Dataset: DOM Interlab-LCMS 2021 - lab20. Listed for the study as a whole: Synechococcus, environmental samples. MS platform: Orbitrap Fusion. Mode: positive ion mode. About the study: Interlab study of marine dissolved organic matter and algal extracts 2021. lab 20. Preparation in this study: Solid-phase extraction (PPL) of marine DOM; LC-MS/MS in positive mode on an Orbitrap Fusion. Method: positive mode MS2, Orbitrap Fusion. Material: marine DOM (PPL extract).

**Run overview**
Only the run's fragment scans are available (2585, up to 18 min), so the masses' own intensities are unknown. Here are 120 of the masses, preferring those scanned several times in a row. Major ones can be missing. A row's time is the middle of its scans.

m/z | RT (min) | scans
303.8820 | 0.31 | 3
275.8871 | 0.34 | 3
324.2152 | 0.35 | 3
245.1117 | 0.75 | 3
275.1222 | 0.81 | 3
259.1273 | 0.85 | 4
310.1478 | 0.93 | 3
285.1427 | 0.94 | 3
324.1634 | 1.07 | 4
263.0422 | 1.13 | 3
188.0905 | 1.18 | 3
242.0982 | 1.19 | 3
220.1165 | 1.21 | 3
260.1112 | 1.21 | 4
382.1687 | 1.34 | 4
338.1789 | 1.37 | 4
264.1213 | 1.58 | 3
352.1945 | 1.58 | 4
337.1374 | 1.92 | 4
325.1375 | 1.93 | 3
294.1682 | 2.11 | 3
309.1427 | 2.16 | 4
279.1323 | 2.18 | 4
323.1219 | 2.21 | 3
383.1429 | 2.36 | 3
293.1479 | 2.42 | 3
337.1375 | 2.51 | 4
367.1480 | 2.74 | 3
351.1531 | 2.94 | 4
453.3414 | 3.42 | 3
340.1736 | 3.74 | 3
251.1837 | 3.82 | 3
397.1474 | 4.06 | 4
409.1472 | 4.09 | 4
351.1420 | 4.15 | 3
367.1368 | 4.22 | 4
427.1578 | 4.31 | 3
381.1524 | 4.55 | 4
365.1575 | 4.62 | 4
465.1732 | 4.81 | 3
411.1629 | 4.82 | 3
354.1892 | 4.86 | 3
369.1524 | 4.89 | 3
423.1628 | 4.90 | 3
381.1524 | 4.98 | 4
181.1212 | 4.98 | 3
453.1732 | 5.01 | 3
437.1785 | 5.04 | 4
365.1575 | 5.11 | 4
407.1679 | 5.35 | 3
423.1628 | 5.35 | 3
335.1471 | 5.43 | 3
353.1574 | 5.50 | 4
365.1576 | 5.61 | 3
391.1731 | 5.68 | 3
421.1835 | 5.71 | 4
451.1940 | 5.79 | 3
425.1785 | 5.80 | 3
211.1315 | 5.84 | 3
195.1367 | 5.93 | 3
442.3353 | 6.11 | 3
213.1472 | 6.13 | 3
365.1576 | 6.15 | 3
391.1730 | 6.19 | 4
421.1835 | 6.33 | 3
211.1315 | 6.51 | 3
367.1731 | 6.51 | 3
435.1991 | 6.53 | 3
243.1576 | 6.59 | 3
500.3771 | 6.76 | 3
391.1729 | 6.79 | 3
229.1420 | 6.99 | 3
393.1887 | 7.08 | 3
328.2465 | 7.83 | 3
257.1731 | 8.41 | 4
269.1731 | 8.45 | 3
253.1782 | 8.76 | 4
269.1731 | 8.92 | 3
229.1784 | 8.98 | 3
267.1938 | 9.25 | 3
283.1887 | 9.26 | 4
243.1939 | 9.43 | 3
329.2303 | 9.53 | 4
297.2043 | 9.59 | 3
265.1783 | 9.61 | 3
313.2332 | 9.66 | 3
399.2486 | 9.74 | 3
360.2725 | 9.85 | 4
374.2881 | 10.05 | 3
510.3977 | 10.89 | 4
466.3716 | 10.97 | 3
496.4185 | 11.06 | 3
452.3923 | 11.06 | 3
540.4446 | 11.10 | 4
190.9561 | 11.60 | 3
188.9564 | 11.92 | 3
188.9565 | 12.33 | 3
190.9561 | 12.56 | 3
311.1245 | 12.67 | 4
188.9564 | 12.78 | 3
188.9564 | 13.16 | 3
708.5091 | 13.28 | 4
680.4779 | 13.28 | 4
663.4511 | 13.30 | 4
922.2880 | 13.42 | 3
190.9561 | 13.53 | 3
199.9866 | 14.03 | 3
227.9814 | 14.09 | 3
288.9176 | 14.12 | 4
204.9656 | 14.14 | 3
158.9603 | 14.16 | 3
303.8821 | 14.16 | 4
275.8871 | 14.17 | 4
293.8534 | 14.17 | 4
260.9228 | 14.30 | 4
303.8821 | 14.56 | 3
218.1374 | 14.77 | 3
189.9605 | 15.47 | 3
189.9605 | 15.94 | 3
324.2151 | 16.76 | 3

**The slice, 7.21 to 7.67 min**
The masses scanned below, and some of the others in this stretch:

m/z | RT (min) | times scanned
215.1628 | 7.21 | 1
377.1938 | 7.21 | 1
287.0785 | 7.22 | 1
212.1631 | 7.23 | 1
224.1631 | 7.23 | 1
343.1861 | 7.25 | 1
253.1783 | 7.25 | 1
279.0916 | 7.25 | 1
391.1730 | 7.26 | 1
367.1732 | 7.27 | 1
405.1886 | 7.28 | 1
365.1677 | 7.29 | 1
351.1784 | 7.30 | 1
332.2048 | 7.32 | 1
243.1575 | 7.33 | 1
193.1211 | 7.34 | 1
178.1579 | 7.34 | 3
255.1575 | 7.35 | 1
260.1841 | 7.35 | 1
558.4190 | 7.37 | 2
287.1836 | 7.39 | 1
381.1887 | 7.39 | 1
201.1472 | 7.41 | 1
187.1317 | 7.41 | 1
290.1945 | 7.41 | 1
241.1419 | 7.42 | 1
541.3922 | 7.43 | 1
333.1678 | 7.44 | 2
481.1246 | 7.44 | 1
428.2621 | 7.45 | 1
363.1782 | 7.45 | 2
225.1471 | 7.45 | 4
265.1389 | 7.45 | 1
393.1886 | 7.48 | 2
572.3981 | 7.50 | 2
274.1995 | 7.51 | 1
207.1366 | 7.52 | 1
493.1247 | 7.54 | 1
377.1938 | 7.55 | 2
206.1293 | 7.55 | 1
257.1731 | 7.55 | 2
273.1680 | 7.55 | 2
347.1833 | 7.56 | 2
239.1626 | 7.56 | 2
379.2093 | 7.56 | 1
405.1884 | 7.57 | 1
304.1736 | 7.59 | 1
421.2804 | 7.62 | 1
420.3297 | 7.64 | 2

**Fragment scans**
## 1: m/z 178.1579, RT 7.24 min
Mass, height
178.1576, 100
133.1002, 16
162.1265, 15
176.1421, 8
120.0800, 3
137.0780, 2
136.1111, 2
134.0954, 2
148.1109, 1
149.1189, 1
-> Likely formula C12H19N ([M+H]+, ion C12H20N+).
Assigned peaks:
  120.0800 = C8H10N+ (C4H10 lost)
  133.1002 = C10H13+ (C2H7N lost)
  134.0954 = C9H12N+ (C3H8 lost)
  136.1111 = C9H14N+ (C3H6 lost)
  148.1109 = C10H14N+ (C2H6 lost)
  162.1265 = C11H16N+ (CH4 lost)
  178.1576 = C12H20N+ (precursor)
Ranked candidates for C12H19N [M+H]+:
  2,6-Diisopropylaniline, CC(C)c1cccc(C(C)C)c1N: 0.31
  not listed: 0.69

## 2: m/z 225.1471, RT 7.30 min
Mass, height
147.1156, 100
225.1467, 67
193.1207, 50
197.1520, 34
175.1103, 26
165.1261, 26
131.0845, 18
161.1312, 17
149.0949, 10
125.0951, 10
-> The ion is C13H21O3+.
Assigned peaks:
  125.0951 = C8H13O+
  131.0845 = C10H11+
  147.1156 = C11H15+ (C2H6O3 lost)
  149.0949 = C10H13O+ (C3H8O2 lost)
  161.1312 = C12H17+ (CH2O2 + H2O lost)
  165.1261 = C11H17O+ (C2H4O2 lost)
  175.1103 = C12H15O+
  193.1207 = C12H17O2+ (CH4O lost)
  197.1520 = C12H21O2+ (CO lost)
  225.1467 = C13H21O3+ (precursor)

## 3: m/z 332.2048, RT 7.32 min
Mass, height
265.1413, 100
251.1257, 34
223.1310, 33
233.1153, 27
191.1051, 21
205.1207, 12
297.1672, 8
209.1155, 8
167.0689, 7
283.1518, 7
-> Likely formula C16H26O6 ([M+NH4]+, ion C16H30NO6+).
Assigned peaks:
  167.0689 = C9H11O3+
  205.1207 = C13H17O2+
  223.1310 = C13H19O3+
  233.1153 = C14H17O3+
  251.1257 = C14H19O4+
  265.1413 = C15H21O4+
  283.1518 = C15H23O5+
  297.1672 = C16H25O5+ (H2O + NH3 lost)

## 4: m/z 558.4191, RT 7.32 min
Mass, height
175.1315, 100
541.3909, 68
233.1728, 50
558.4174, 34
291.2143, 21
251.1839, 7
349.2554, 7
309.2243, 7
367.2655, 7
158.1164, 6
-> Tentatively PPG (9), CC(O)COC(C)COC(C)COC(C)COC(C)COC(C)COC(C)COC(C)COC(C)CO or a related isomer (C27H56O10, [M+NH4]+).
Assigned peaks:
  158.1164 = C8H16NO2+
  175.1315 = C9H19O3+
  233.1728 = C12H25O4+
  251.1839 = C12H27O5+
  291.2143 = C15H31O5+
  309.2243 = C15H33O6+
  367.2655 = C18H39O7+
  541.3909 = C27H57O10+ (NH3 lost)
  558.4174 = C27H60NO10+ (precursor)
Ranked candidates for C27H56O10 [M+NH4]+:
  PPG (9), CC(O)COC(C)COC(C)COC(C)COC(C)COC(C)COC(C)COC(C)COC(C)CO: 0.18
  not listed: 0.82

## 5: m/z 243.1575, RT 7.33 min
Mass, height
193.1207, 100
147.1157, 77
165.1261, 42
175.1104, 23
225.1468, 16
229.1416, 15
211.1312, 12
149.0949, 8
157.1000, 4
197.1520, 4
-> Likely formula C13H22O4 ([M+H]+, ion C13H23O4+).
Assigned peaks:
  147.1157 = C11H15+
  149.0949 = C10H13O+
  165.1261 = C11H17O+ (C2H6O3 lost)
  175.1104 = C12H15O+
  193.1207 = C12H17O2+
  211.1312 = C12H19O3+ (CH4O lost)
  225.1468 = C13H21O3+ (H2O lost)
  229.1416 = C12H21O4+ (CH2 lost)

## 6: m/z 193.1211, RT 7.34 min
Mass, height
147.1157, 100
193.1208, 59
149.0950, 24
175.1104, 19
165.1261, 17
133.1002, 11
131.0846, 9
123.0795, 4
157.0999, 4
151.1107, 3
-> The ion is C12H17O2+.
Assigned peaks:
  123.0795 = C8H11O+ (C4H6O lost)
  131.0846 = C10H11+ (C2H6O2 lost)
  133.1002 = C10H13+ (C2H4O2 lost)
  147.1157 = C11H15+ (CH2O2 lost)
  149.0950 = C10H13O+ (C2H4O lost)
  157.0999 = C12H13+ (2 H2O lost)
  165.1261 = C11H17O+ (CO lost)
  175.1104 = C12H15O+ (H2O lost)
  193.1208 = C12H17O2+ (precursor)

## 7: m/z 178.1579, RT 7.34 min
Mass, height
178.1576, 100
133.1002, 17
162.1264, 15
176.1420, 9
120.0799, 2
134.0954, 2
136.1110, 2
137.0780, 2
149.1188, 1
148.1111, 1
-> Likely formula C12H19N ([M+H]+, ion C12H20N+).
Assigned peaks:
  120.0799 = C8H10N+ (C4H10 lost)
  133.1002 = C10H13+ (C2H7N lost)
  134.0954 = C9H12N+ (C3H8 lost)
  136.1110 = C9H14N+ (C3H6 lost)
  148.1111 = C10H14N+ (C2H6 lost)
  162.1264 = C11H16N+ (CH4 lost)
  178.1576 = C12H20N+ (precursor)
Ranked candidates for C12H19N [M+H]+:
  2,6-Diisopropylaniline, CC(C)c1cccc(C(C)C)c1N: 0.31
  not listed: 0.69

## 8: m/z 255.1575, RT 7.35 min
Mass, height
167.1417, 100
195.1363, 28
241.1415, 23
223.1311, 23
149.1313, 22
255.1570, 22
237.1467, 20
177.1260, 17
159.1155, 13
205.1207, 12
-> The ion is C14H23O4+.
Assigned peaks:
  149.1313 = C11H17+
  159.1155 = C12H15+
  167.1417 = C11H19O+ (C3H4O3 lost)
  177.1260 = C12H17O+ (C2H6O3 lost)
  195.1363 = C12H19O2+ (C2H4O2 lost)
  205.1207 = C13H17O2+
  223.1311 = C13H19O3+ (CH4O lost)
  237.1467 = C14H21O3+ (H2O lost)
  241.1415 = C13H21O4+ (CH2 lost)
  255.1570 = C14H23O4+ (precursor)

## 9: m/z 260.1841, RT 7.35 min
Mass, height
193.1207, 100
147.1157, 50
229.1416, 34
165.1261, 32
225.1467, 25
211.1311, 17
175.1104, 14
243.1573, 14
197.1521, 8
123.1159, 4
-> Appears at about the same time as scan 5, and together they fit one molecule, C13H22O4, as [M+H]+ there and [M+NH4]+ here. So this ion is probably C13H26NO4+.
Assigned peaks:
  147.1157 = C11H15+
  165.1261 = C11H17O+
  175.1104 = C12H15O+
  193.1207 = C12H17O2+
  197.1521 = C12H21O2+ (CH5NO2 lost)
  211.1311 = C12H19O3+
  225.1467 = C13H21O3+ (H2O + NH3 lost)
  229.1416 = C12H21O4+ (CH5N lost)
  243.1573 = C13H23O4+ (NH3 lost)

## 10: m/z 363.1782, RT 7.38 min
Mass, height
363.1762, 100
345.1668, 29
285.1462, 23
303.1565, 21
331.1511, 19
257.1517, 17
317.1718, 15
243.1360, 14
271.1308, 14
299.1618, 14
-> The ion is C20H27O6+.
Assigned peaks:
  243.1360 = C16H19O2+
  257.1517 = C17H21O2+
  271.1308 = C17H19O3+ (C3H8O3 lost)
  285.1462 = C18H21O3+ (C2H6O3 lost)
  299.1618 = C19H23O3+ (CH2O2 + H2O lost)
  303.1565 = C18H23O4+ (C2H4O2 lost)
  317.1718 = C19H25O4+ (CH2O2 lost)
  331.1511 = C19H23O5+ (CH4O lost)
  345.1668 = C20H25O5+ (H2O lost)
  363.1762 = C20H27O6+ (precursor)

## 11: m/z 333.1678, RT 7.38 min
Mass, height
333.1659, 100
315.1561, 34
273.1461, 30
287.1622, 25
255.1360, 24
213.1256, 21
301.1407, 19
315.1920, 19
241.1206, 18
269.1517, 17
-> The ion is C19H25O5+.
Assigned peaks:
  213.1256 = C15H17O+
  241.1206 = C16H17O2+ (C3H8O3 lost)
  255.1360 = C17H19O2+ (C2H6O3 lost)
  269.1517 = C18H21O2+ (CH2O2 + H2O lost)
  273.1461 = C17H21O3+ (C2H4O2 lost)
  287.1622 = C18H23O3+ (CH2O2 lost)
  301.1407 = C18H21O4+ (CH4O lost)
  315.1561 = C19H23O4+ (H2O lost)
  333.1659 = C19H25O5+ (precursor)

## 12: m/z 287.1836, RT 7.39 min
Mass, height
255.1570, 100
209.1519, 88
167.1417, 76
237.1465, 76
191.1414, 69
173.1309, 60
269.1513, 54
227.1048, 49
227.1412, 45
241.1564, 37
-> Likely formula C15H26O5 ([M+H]+, ion C15H27O5+).
Assigned peaks:
  167.1417 = C11H19O+
  173.1309 = C13H17+
  191.1414 = C13H19O+
  209.1519 = C13H21O2+ (C2H6O3 lost)
  237.1465 = C14H21O3+
  255.1570 = C14H23O4+ (CH4O lost)

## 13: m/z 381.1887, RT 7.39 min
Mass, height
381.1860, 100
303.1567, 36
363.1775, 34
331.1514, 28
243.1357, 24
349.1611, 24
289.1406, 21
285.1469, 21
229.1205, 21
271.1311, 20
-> Likely formula C20H28O7 ([M+H]+, ion C20H29O7+).
Assigned peaks:
  229.1205 = C15H17O2+
  243.1357 = C16H19O2+
  271.1311 = C17H19O3+
  285.1469 = C18H21O3+
  289.1406 = C17H21O4+ (C3H8O3 lost)
  303.1567 = C18H23O4+ (C2H6O3 lost)
  331.1514 = C19H23O5+
  349.1611 = C19H25O6+ (CH4O lost)
  363.1775 = C20H27O6+ (H2O lost)
  381.1860 = C20H29O7+ (precursor)

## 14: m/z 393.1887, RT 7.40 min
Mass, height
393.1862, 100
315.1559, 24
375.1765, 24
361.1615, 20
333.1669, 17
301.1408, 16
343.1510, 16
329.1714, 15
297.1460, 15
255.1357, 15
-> Likely formula C21H28O7 ([M+H]+, ion C21H29O7+).
Assigned peaks:
  255.1357 = C17H19O2+
  297.1460 = C19H21O3+
  301.1408 = C18H21O4+ (C3H8O3 lost)
  315.1559 = C19H23O4+ (C2H6O3 lost)
  329.1714 = C20H25O4+ (CH2O2 + H2O lost)
  333.1669 = C19H25O5+ (C2H4O2 lost)
  343.1510 = C20H23O5+
  361.1615 = C20H25O6+ (CH4O lost)
  375.1765 = C21H27O6+ (H2O lost)
  393.1862 = C21H29O7+ (precursor)

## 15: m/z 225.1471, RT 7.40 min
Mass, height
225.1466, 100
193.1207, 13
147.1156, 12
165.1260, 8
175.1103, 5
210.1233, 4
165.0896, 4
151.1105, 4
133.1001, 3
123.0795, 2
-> The ion is C13H21O3+.
Assigned peaks:
  123.0795 = C8H11O+
  133.1001 = C10H13+ (C3H8O3 lost)
  147.1156 = C11H15+ (C2H6O3 lost)
  151.1105 = C10H15O+ (C3H6O2 lost)
  165.0896 = C10H13O2+ (C3H8O lost)
  165.1260 = C11H17O+ (C2H4O2 lost)
  175.1103 = C12H15O+
  193.1207 = C12H17O2+ (CH4O lost)
  210.1233 = C12H18O3+•
  225.1466 = C13H21O3+ (precursor)

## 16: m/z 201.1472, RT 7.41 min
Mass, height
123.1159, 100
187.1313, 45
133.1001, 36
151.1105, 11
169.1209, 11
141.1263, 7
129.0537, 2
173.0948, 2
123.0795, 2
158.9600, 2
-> Likely formula C11H20O3 ([M+H]+, ion C11H21O3+).
Assigned peaks:
  123.1159 = C9H15+ (C2H6O3 lost)
  133.1001 = C10H13+
  141.1263 = C9H17O+ (C2H4O2 lost)
  151.1105 = C10H15O+
  169.1209 = C10H17O2+ (CH4O lost)
  187.1313 = C10H19O3+ (CH2 lost)

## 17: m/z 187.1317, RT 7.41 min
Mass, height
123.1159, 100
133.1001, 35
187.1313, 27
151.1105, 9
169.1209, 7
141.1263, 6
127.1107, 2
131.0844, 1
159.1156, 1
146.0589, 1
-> The ion is C10H19O3+.
Assigned peaks:
  123.1159 = C9H15+ (CH2O2 + H2O lost)
  133.1001 = C10H13+ (3 H2O lost)
  141.1263 = C9H17O+ (CH2O2 lost)
  151.1105 = C10H15O+ (2 H2O lost)
  169.1209 = C10H17O2+ (H2O lost)
  187.1313 = C10H19O3+ (precursor)

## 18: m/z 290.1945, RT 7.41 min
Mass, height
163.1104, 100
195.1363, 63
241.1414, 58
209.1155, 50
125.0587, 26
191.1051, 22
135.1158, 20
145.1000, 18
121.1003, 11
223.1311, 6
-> Likely formula C14H24O5 ([M+NH4]+, ion C14H28NO5+).
Assigned peaks:
  121.1003 = C9H13+
  125.0587 = C7H9O2+
  135.1158 = C10H15+
  145.1000 = C11H13+
  163.1104 = C11H15O+
  191.1051 = C12H15O2+
  195.1363 = C12H19O2+
  209.1155 = C12H17O3+
  223.1311 = C13H19O3+
  241.1414 = C13H21O4+
Ranked candidates for C14H24O5 [M+NH4]+:
  dimethyl 6-oxododecanedioate, COC(=O)CCCCCC(=O)CCCCC(=O)OC: 0.10
  not listed: 0.90

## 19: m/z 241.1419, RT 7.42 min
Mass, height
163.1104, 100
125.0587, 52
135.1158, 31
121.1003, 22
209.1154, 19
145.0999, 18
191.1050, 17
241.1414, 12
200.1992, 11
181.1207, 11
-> The ion is C13H21O4+.
Assigned peaks:
  121.1003 = C9H13+
  125.0587 = C7H9O2+
  135.1158 = C10H15+
  145.0999 = C11H13+
  163.1104 = C11H15O+ (C2H6O3 lost)
  181.1207 = C11H17O2+ (C2H4O2 lost)
  191.1050 = C12H15O2+
  209.1154 = C12H17O3+ (CH4O lost)
  241.1414 = C13H21O4+ (precursor)

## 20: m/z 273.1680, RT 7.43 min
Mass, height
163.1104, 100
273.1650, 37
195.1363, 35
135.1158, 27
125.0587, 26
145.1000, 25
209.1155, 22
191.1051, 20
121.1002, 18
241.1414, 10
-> Likely formula C14H24O5 ([M+H]+, ion C14H25O5+).
Assigned peaks:
  121.1002 = C9H13+
  125.0587 = C7H9O2+
  135.1158 = C10H15+
  145.1000 = C11H13+
  163.1104 = C11H15O+
  191.1051 = C12H15O2+
  195.1363 = C12H19O2+ (C2H6O3 lost)
  209.1155 = C12H17O3+
  241.1414 = C13H21O4+ (CH4O lost)
  273.1650 = C14H25O5+ (precursor)

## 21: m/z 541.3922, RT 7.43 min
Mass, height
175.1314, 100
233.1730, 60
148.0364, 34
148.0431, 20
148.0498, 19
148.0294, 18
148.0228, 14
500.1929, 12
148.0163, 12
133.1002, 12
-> Appears at about the same time as scan 4, and the two masses fit one molecule, C27H56O10, as [M+NH4]+ there and [M+H]+ here. Tentatively PPG (9), CC(O)COC(C)COC(C)COC(C)COC(C)COC(C)COC(C)COC(C)COC(C)CO (C27H56O10, [M+H]+). This scan alone may not settle the call.
Assigned peaks:
  133.1002 = C10H13+
  148.0498 = C9H8O2+•
  175.1314 = C9H19O3+
  233.1730 = C12H25O4+
Ranked candidates for C27H56O10 [M+H]+:
  PPG (9), CC(O)COC(C)COC(C)COC(C)COC(C)COC(C)COC(C)COC(C)COC(C)CO: 0.56
  not listed: 0.44

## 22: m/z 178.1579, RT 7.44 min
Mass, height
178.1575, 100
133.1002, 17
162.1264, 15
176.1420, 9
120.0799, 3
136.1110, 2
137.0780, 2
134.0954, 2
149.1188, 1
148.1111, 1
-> Likely formula C12H19N ([M+H]+, ion C12H20N+).
Assigned peaks:
  120.0799 = C8H10N+ (C4H10 lost)
  133.1002 = C10H13+ (C2H7N lost)
  134.0954 = C9H12N+ (C3H8 lost)
  136.1110 = C9H14N+ (C3H6 lost)
  148.1111 = C10H14N+ (C2H6 lost)
  162.1264 = C11H16N+ (CH4 lost)
  178.1575 = C12H20N+ (precursor)
Ranked candidates for C12H19N [M+H]+:
  2,6-Diisopropylaniline, CC(C)c1cccc(C(C)C)c1N: 0.31
  not listed: 0.69

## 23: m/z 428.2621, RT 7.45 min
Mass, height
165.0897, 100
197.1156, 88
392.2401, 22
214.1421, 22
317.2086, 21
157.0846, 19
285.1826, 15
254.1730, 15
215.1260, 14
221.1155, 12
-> Likely formula C22H37NO7 ([M+H]+, ion C22H38NO7+).
Assigned peaks:
  157.0846 = C8H13O3+
  165.0897 = C10H13O2+
  197.1156 = C11H17O3+
  214.1421 = C11H20NO3+
  215.1260 = C11H19O4+
  221.1155 = C13H17O3+
  254.1730 = C14H24NO3+
  285.1826 = C19H25O2+
  317.2086 = C20H29O3+
  392.2401 = C22H34NO5+ (2 H2O lost)

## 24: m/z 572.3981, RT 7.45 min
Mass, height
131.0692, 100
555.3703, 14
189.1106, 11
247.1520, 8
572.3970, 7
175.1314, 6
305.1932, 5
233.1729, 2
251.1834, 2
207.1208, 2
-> Likely formula C27H54O11 ([M+NH4]+, ion C27H58NO11+).
Assigned peaks:
  131.0692 = C6H11O3+
  175.1314 = C9H19O3+
  189.1106 = C9H17O4+
  247.1520 = C12H23O5+
  305.1932 = C15H29O6+
  555.3703 = C27H55O11+ (NH3 lost)
  572.3970 = C27H58NO11+ (precursor)
Ranked candidates for C27H54O11 [M+NH4]+:
  CC(O)COC(C)COC(C)COC(C)COC(C)COC(C)COC(C)COC(C)COC(C)C(=O)O (in silico): 0.11
  CC(O)COC(C)COC(C)COC(C)COC(C)COC(C)COC(C)COC(C)COCCC(=O)O: 0.05
  CC(O)COC(C)COC(C)COC(C)C(=O)OC(C)COC(C)COC(C)COC(C)COC(C)CO: 0.03
  not listed: 0.81

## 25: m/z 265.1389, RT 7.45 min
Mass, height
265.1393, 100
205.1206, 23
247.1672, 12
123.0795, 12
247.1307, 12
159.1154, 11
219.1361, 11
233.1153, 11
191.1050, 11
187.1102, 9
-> Ion formula probably C13H22NaO4+. Another ion of the same compound would help confirm this.
Assigned peaks:
  123.0795 = C8H11O+
  159.1154 = C12H15+
  187.1102 = C13H15O+
  191.1050 = C12H15O2+
  205.1206 = C13H17O2+
  265.1393 = C13H22NaO4+ (precursor)

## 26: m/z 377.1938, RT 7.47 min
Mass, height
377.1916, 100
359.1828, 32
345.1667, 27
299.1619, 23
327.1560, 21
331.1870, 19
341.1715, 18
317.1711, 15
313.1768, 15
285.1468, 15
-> Likely formula C21H28O6 ([M+H]+, ion C21H29O6+).
Assigned peaks:
  285.1468 = C18H21O3+ (C3H8O3 lost)
  299.1619 = C19H23O3+ (C2H6O3 lost)
  313.1768 = C20H25O3+ (CH2O2 + H2O lost)
  327.1560 = C20H23O4+
  331.1870 = C20H27O4+ (CH2O2 lost)
  341.1715 = C21H25O4+ (2 H2O lost)
  345.1667 = C20H25O5+ (CH4O lost)
  359.1828 = C21H27O5+ (H2O lost)
  377.1916 = C21H29O6+ (precursor)

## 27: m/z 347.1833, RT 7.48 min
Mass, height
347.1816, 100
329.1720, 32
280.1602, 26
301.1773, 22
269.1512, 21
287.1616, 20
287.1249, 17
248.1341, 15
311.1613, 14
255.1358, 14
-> The ion is C20H27O5+.
Assigned peaks:
  255.1358 = C17H19O2+ (C3H8O3 lost)
  269.1512 = C18H21O2+ (C2H6O3 lost)
  287.1249 = C17H19O4+ (C3H8O lost)
  287.1616 = C18H23O3+ (C2H4O2 lost)
  301.1773 = C19H25O3+ (CH2O2 lost)
  311.1613 = C20H23O3+ (2 H2O lost)
  329.1720 = C20H25O4+ (H2O lost)
  347.1816 = C20H27O5+ (precursor)

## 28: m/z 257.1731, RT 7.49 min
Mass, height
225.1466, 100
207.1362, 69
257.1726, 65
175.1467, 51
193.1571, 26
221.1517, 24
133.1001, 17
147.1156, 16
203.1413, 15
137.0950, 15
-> The ion is C14H25O4+.
Assigned peaks:
  133.1001 = C10H13+
  137.0950 = C9H13O+
  147.1156 = C11H15+
  175.1467 = C13H19+
  193.1571 = C13H21O+ (CH2O2 + H2O lost)
  203.1413 = C14H19O+ (3 H2O lost)
  207.1362 = C13H19O2+
  221.1517 = C14H21O2+ (2 H2O lost)
  225.1466 = C13H21O3+ (CH4O lost)
  257.1726 = C14H25O4+ (precursor)

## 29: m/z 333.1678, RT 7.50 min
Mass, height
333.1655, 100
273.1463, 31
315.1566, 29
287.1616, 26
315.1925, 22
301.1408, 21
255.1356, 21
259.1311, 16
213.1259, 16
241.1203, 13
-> The ion is C19H25O5+.
Assigned peaks:
  213.1259 = C15H17O+
  241.1203 = C16H17O2+ (C3H8O3 lost)
  255.1356 = C17H19O2+ (C2H6O3 lost)
  259.1311 = C16H19O3+ (C3H6O2 lost)
  273.1463 = C17H21O3+ (C2H4O2 lost)
  287.1616 = C18H23O3+ (CH2O2 lost)
  301.1408 = C18H21O4+ (CH4O lost)
  315.1566 = C19H23O4+ (H2O lost)
  333.1655 = C19H25O5+ (precursor)

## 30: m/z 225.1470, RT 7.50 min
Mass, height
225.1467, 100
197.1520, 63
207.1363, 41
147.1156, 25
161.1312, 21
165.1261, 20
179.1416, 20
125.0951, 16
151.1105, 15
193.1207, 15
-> The ion is C13H21O3+.
Assigned peaks:
  125.0951 = C8H13O+
  147.1156 = C11H15+ (C2H6O3 lost)
  151.1105 = C10H15O+ (C3H6O2 lost)
  161.1312 = C12H17+ (CH2O2 + H2O lost)
  165.1261 = C11H17O+ (C2H4O2 lost)
  179.1416 = C12H19O+ (CH2O2 lost)
  193.1207 = C12H17O2+ (CH4O lost)
  197.1520 = C12H21O2+ (CO lost)
  207.1363 = C13H19O2+ (H2O lost)
  225.1467 = C13H21O3+ (precursor)

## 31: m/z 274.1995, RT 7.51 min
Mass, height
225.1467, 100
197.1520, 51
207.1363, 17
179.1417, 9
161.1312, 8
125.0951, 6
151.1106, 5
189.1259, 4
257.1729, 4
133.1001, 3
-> Likely formula C14H24O4 ([M+NH4]+, ion C14H28NO4+).
Assigned peaks:
  125.0951 = C8H13O+
  161.1312 = C12H17+
  179.1417 = C12H19O+
  197.1520 = C12H21O2+ (C2H7NO2 lost)
  207.1363 = C13H19O2+
  225.1467 = C13H21O3+

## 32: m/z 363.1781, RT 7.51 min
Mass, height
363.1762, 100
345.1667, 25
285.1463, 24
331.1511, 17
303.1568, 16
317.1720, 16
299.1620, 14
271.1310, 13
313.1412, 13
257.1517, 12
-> Likely formula C20H26O6 ([M+H]+, ion C20H27O6+).
Assigned peaks:
  257.1517 = C17H21O2+
  271.1310 = C17H19O3+ (C3H8O3 lost)
  285.1463 = C18H21O3+ (C2H6O3 lost)
  299.1620 = C19H23O3+ (CH2O2 + H2O lost)
  303.1568 = C18H23O4+ (C2H4O2 lost)
  313.1412 = C19H21O4+
  317.1720 = C19H25O4+ (CH2O2 lost)
  331.1511 = C19H23O5+ (CH4O lost)
  345.1667 = C20H25O5+ (H2O lost)
  363.1762 = C20H27O6+ (precursor)

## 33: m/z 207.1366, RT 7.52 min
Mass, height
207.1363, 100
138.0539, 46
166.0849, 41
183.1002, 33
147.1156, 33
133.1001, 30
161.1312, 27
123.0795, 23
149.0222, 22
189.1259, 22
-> The ion is C13H19O2+.
Assigned peaks:
  123.0795 = C8H11O+ (C5H8O lost)
  133.1001 = C10H13+ (C3H6O2 lost)
  147.1156 = C11H15+ (C2H4O2 lost)
  161.1312 = C12H17+ (CH2O2 lost)
  189.1259 = C13H17O+ (H2O lost)
  207.1363 = C13H19O2+ (precursor)

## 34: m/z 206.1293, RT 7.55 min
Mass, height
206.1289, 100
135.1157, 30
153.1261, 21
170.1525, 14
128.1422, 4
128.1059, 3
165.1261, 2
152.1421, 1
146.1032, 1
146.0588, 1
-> Precursor loses HCl to 170.1525. Fragments with one fitting formula: 170.1525 C10H20NO+, 165.1261 C11H17O+, 153.1261 C10H17O+, 135.1157 C10H15+, 128.1422 C8H18N+, 128.1059 C7H14NO+.

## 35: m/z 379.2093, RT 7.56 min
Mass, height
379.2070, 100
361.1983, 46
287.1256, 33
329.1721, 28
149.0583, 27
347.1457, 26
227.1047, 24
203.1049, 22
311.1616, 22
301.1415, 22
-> The ion is C21H31O6+.
Assigned peaks:
  149.0583 = C9H9O2+
  203.1049 = C13H15O2+
  301.1415 = C18H21O4+
  311.1616 = C20H23O3+
  329.1721 = C20H25O4+
  361.1983 = C21H29O5+ (H2O lost)
  379.2070 = C21H31O6+ (precursor)

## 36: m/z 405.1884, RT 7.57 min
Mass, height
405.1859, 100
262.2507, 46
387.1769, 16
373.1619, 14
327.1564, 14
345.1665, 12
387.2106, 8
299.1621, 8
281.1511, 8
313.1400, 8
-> Likely formula C22H28O7 ([M+H]+, ion C22H29O7+).
Assigned peaks:
  281.1511 = C19H21O2+
  299.1621 = C19H23O3+
  313.1400 = C19H21O4+ (C3H8O3 lost)
  327.1564 = C20H23O4+ (C2H6O3 lost)
  345.1665 = C20H25O5+ (C2H4O2 lost)
  373.1619 = C21H25O6+ (CH4O lost)
  387.1769 = C22H27O6+ (H2O lost)
  405.1859 = C22H29O7+ (precursor)

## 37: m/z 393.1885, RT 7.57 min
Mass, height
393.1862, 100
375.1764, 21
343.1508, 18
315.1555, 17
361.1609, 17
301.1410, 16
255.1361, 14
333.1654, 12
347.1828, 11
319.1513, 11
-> Likely formula C21H28O7 ([M+H]+, ion C21H29O7+).
Assigned peaks:
  255.1361 = C17H19O2+
  301.1410 = C18H21O4+ (C3H8O3 lost)
  319.1513 = C18H23O5+ (C3H6O2 lost)
  343.1508 = C20H23O5+
  347.1828 = C20H27O5+ (CH2O2 lost)
  361.1609 = C20H25O6+ (CH4O lost)
  375.1764 = C21H27O6+ (H2O lost)
  393.1862 = C21H29O7+ (precursor)

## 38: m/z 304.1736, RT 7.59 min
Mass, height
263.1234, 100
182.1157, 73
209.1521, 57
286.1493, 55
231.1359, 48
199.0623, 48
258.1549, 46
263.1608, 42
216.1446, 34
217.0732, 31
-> Ion formula probably C14H26NO6+. The call may need more than this one scan.

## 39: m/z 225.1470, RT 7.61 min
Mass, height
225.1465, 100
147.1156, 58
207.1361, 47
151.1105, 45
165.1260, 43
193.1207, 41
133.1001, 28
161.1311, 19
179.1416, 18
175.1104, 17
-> The ion is C13H21O3+.
Assigned peaks:
  133.1001 = C10H13+ (C3H8O3 lost)
  147.1156 = C11H15+ (C2H6O3 lost)
  151.1105 = C10H15O+ (C3H6O2 lost)
  161.1311 = C12H17+ (CH2O2 + H2O lost)
  165.1260 = C11H17O+ (C2H4O2 lost)
  175.1104 = C12H15O+
  179.1416 = C12H19O+ (CH2O2 lost)
  193.1207 = C12H17O2+ (CH4O lost)
  207.1361 = C13H19O2+ (H2O lost)
  225.1465 = C13H21O3+ (precursor)

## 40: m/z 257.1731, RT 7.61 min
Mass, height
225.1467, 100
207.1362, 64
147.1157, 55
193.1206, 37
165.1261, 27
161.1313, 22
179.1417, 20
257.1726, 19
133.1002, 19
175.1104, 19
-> Elutes with scan 31, and the two masses fit one molecule, C14H24O4, as [M+NH4]+ there and [M+H]+ here. The ion is then C14H25O4+.
Assigned peaks:
  133.1002 = C10H13+
  147.1157 = C11H15+
  161.1313 = C12H17+
  165.1261 = C11H17O+ (C3H8O3 lost)
  175.1104 = C12H15O+
  179.1417 = C12H19O+ (C2H6O3 lost)
  193.1206 = C12H17O2+
  207.1362 = C13H19O2+
  225.1467 = C13H21O3+ (CH4O lost)
  257.1726 = C14H25O4+ (precursor)

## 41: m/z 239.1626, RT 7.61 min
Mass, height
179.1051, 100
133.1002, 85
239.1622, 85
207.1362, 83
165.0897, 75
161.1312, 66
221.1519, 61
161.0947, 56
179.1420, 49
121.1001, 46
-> The ion is C14H23O3+.
Assigned peaks:
  121.1001 = C9H13+
  133.1002 = C10H13+
  161.0947 = C11H13O+
  161.1312 = C12H17+ (C2H6O3 lost)
  165.0897 = C10H13O2+ (C4H10O lost)
  179.1051 = C11H15O2+ (C3H8O lost)
  179.1420 = C12H19O+ (C2H4O2 lost)
  207.1362 = C13H19O2+ (CH4O lost)
  221.1519 = C14H21O2+ (H2O lost)
  239.1622 = C14H23O3+ (precursor)

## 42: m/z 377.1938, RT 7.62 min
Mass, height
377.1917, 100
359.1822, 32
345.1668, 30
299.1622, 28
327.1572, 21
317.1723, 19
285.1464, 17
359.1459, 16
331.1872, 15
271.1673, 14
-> Likely formula C21H28O6 ([M+H]+, ion C21H29O6+).
Assigned peaks:
  271.1673 = C18H23O2+
  285.1464 = C18H21O3+ (C3H8O3 lost)
  299.1622 = C19H23O3+ (C2H6O3 lost)
  317.1723 = C19H25O4+ (C2H4O2 lost)
  327.1572 = C20H23O4+
  331.1872 = C20H27O4+ (CH2O2 lost)
  345.1668 = C20H25O5+ (CH4O lost)
  359.1822 = C21H27O5+ (H2O lost)
  377.1917 = C21H29O6+ (precursor)

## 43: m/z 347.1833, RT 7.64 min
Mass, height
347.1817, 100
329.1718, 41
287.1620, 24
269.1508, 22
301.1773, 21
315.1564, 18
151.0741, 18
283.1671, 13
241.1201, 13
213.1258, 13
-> The ion is C20H27O5+.
Assigned peaks:
  151.0741 = C9H11O2+
  213.1258 = C15H17O+
  241.1201 = C16H17O2+
  269.1508 = C18H21O2+ (C2H6O3 lost)
  283.1671 = C19H23O2+ (CH2O2 + H2O lost)
  287.1620 = C18H23O3+ (C2H4O2 lost)
  301.1773 = C19H25O3+ (CH2O2 lost)
  315.1564 = C19H23O4+ (CH4O lost)
  329.1718 = C20H25O4+ (H2O lost)
  347.1817 = C20H27O5+ (precursor)

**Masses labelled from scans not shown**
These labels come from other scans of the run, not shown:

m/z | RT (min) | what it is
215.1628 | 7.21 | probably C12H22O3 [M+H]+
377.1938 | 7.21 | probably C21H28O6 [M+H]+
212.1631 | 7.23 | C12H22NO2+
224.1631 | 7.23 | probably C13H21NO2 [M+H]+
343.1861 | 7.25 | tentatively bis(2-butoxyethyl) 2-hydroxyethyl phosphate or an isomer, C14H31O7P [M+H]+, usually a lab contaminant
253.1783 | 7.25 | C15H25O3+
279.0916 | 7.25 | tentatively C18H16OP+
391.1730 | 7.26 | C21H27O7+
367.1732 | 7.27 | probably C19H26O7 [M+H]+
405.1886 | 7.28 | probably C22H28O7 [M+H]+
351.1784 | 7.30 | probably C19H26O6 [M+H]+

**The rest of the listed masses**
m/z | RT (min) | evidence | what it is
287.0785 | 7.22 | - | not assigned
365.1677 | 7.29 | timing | probably [M+Na]+ of the molecule that gives 343.1861 (tentatively bis(2-butoxyethyl) 2-hydroxyethyl phosphate or an isomer), usually a lab contaminant
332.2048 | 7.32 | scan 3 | probably C16H26O6 [M+NH4]+
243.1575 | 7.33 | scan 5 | probably C13H22O4 [M+H]+
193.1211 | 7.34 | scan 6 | C12H17O2+
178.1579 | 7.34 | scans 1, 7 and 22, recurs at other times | probably C12H19N [M+H]+ (perhaps background, or a peak's tail)
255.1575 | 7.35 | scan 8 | C14H23O4+
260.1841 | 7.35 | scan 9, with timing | probably [M+NH4]+ of the molecule that gives 243.1575 (C13H22O4)
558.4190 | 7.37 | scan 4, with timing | probably [M+NH4]+ of the molecule that gives 541.3922 (tentatively PPG (9)), usually a lab contaminant
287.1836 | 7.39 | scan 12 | probably C15H26O5 [M+H]+
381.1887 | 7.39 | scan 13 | probably C20H28O7 [M+H]+
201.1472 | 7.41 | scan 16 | probably C11H20O3 [M+H]+
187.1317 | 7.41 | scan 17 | C10H19O3+
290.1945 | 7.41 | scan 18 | probably C14H24O5 [M+NH4]+
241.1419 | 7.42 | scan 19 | C13H21O4+
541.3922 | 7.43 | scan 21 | tentatively PPG (9), C27H56O10 [M+H]+, usually a lab contaminant
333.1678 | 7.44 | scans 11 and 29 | C19H25O5+
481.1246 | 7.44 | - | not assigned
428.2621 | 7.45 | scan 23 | probably C22H37NO7 [M+H]+
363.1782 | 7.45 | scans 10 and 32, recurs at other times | probably C20H26O6 [M+H]+ (perhaps background, or a peak's tail)
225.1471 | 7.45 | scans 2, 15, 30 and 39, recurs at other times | C13H21O3+ (perhaps background, or a peak's tail)
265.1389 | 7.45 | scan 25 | tentatively C13H22NaO4+
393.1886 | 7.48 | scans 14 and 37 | probably C21H28O7 [M+H]+
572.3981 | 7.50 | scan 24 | probably C27H54O11 [M+NH4]+
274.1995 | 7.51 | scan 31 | probably C14H24O4 [M+NH4]+
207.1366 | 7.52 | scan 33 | C13H19O2+
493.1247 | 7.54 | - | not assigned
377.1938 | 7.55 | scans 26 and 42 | probably C21H28O6 [M+H]+
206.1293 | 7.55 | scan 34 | not assigned
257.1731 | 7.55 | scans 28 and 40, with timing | probably [M+H]+ of the molecule that gives 274.1995 (C14H24O4)
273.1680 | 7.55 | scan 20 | probably C14H24O5 [M+H]+
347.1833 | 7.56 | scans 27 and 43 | C20H27O5+
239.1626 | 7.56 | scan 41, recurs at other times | C14H23O3+ (perhaps background, or a peak's tail)
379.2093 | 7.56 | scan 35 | C21H31O6+
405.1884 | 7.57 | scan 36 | probably C22H28O7 [M+H]+
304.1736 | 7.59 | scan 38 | tentatively C14H26NO6+
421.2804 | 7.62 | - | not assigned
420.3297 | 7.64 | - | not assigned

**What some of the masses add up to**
- At 7.25 min, 2 masses probably come from one molecule, tentatively bis(2-butoxyethyl) 2-hydroxyethyl phosphate or an isomer (C14H31O7P), usually a lab contaminant: 343.1861 [M+H]+ and 365.1677 [M+Na]+.
- At 7.33 min, 2 masses probably come from one molecule, C13H22O4: 243.1575 [M+H]+ and 260.1841 [M+NH4]+.
- At 7.43 min, 2 masses probably come from one molecule, tentatively PPG (9) (C27H56O10), usually a lab contaminant: 541.3922 [M+H]+ and 558.4190 [M+NH4]+.
- At 7.51 min, 2 masses probably come from one molecule, C14H24O4: 274.1995 [M+NH4]+ and 257.1731 [M+H]+.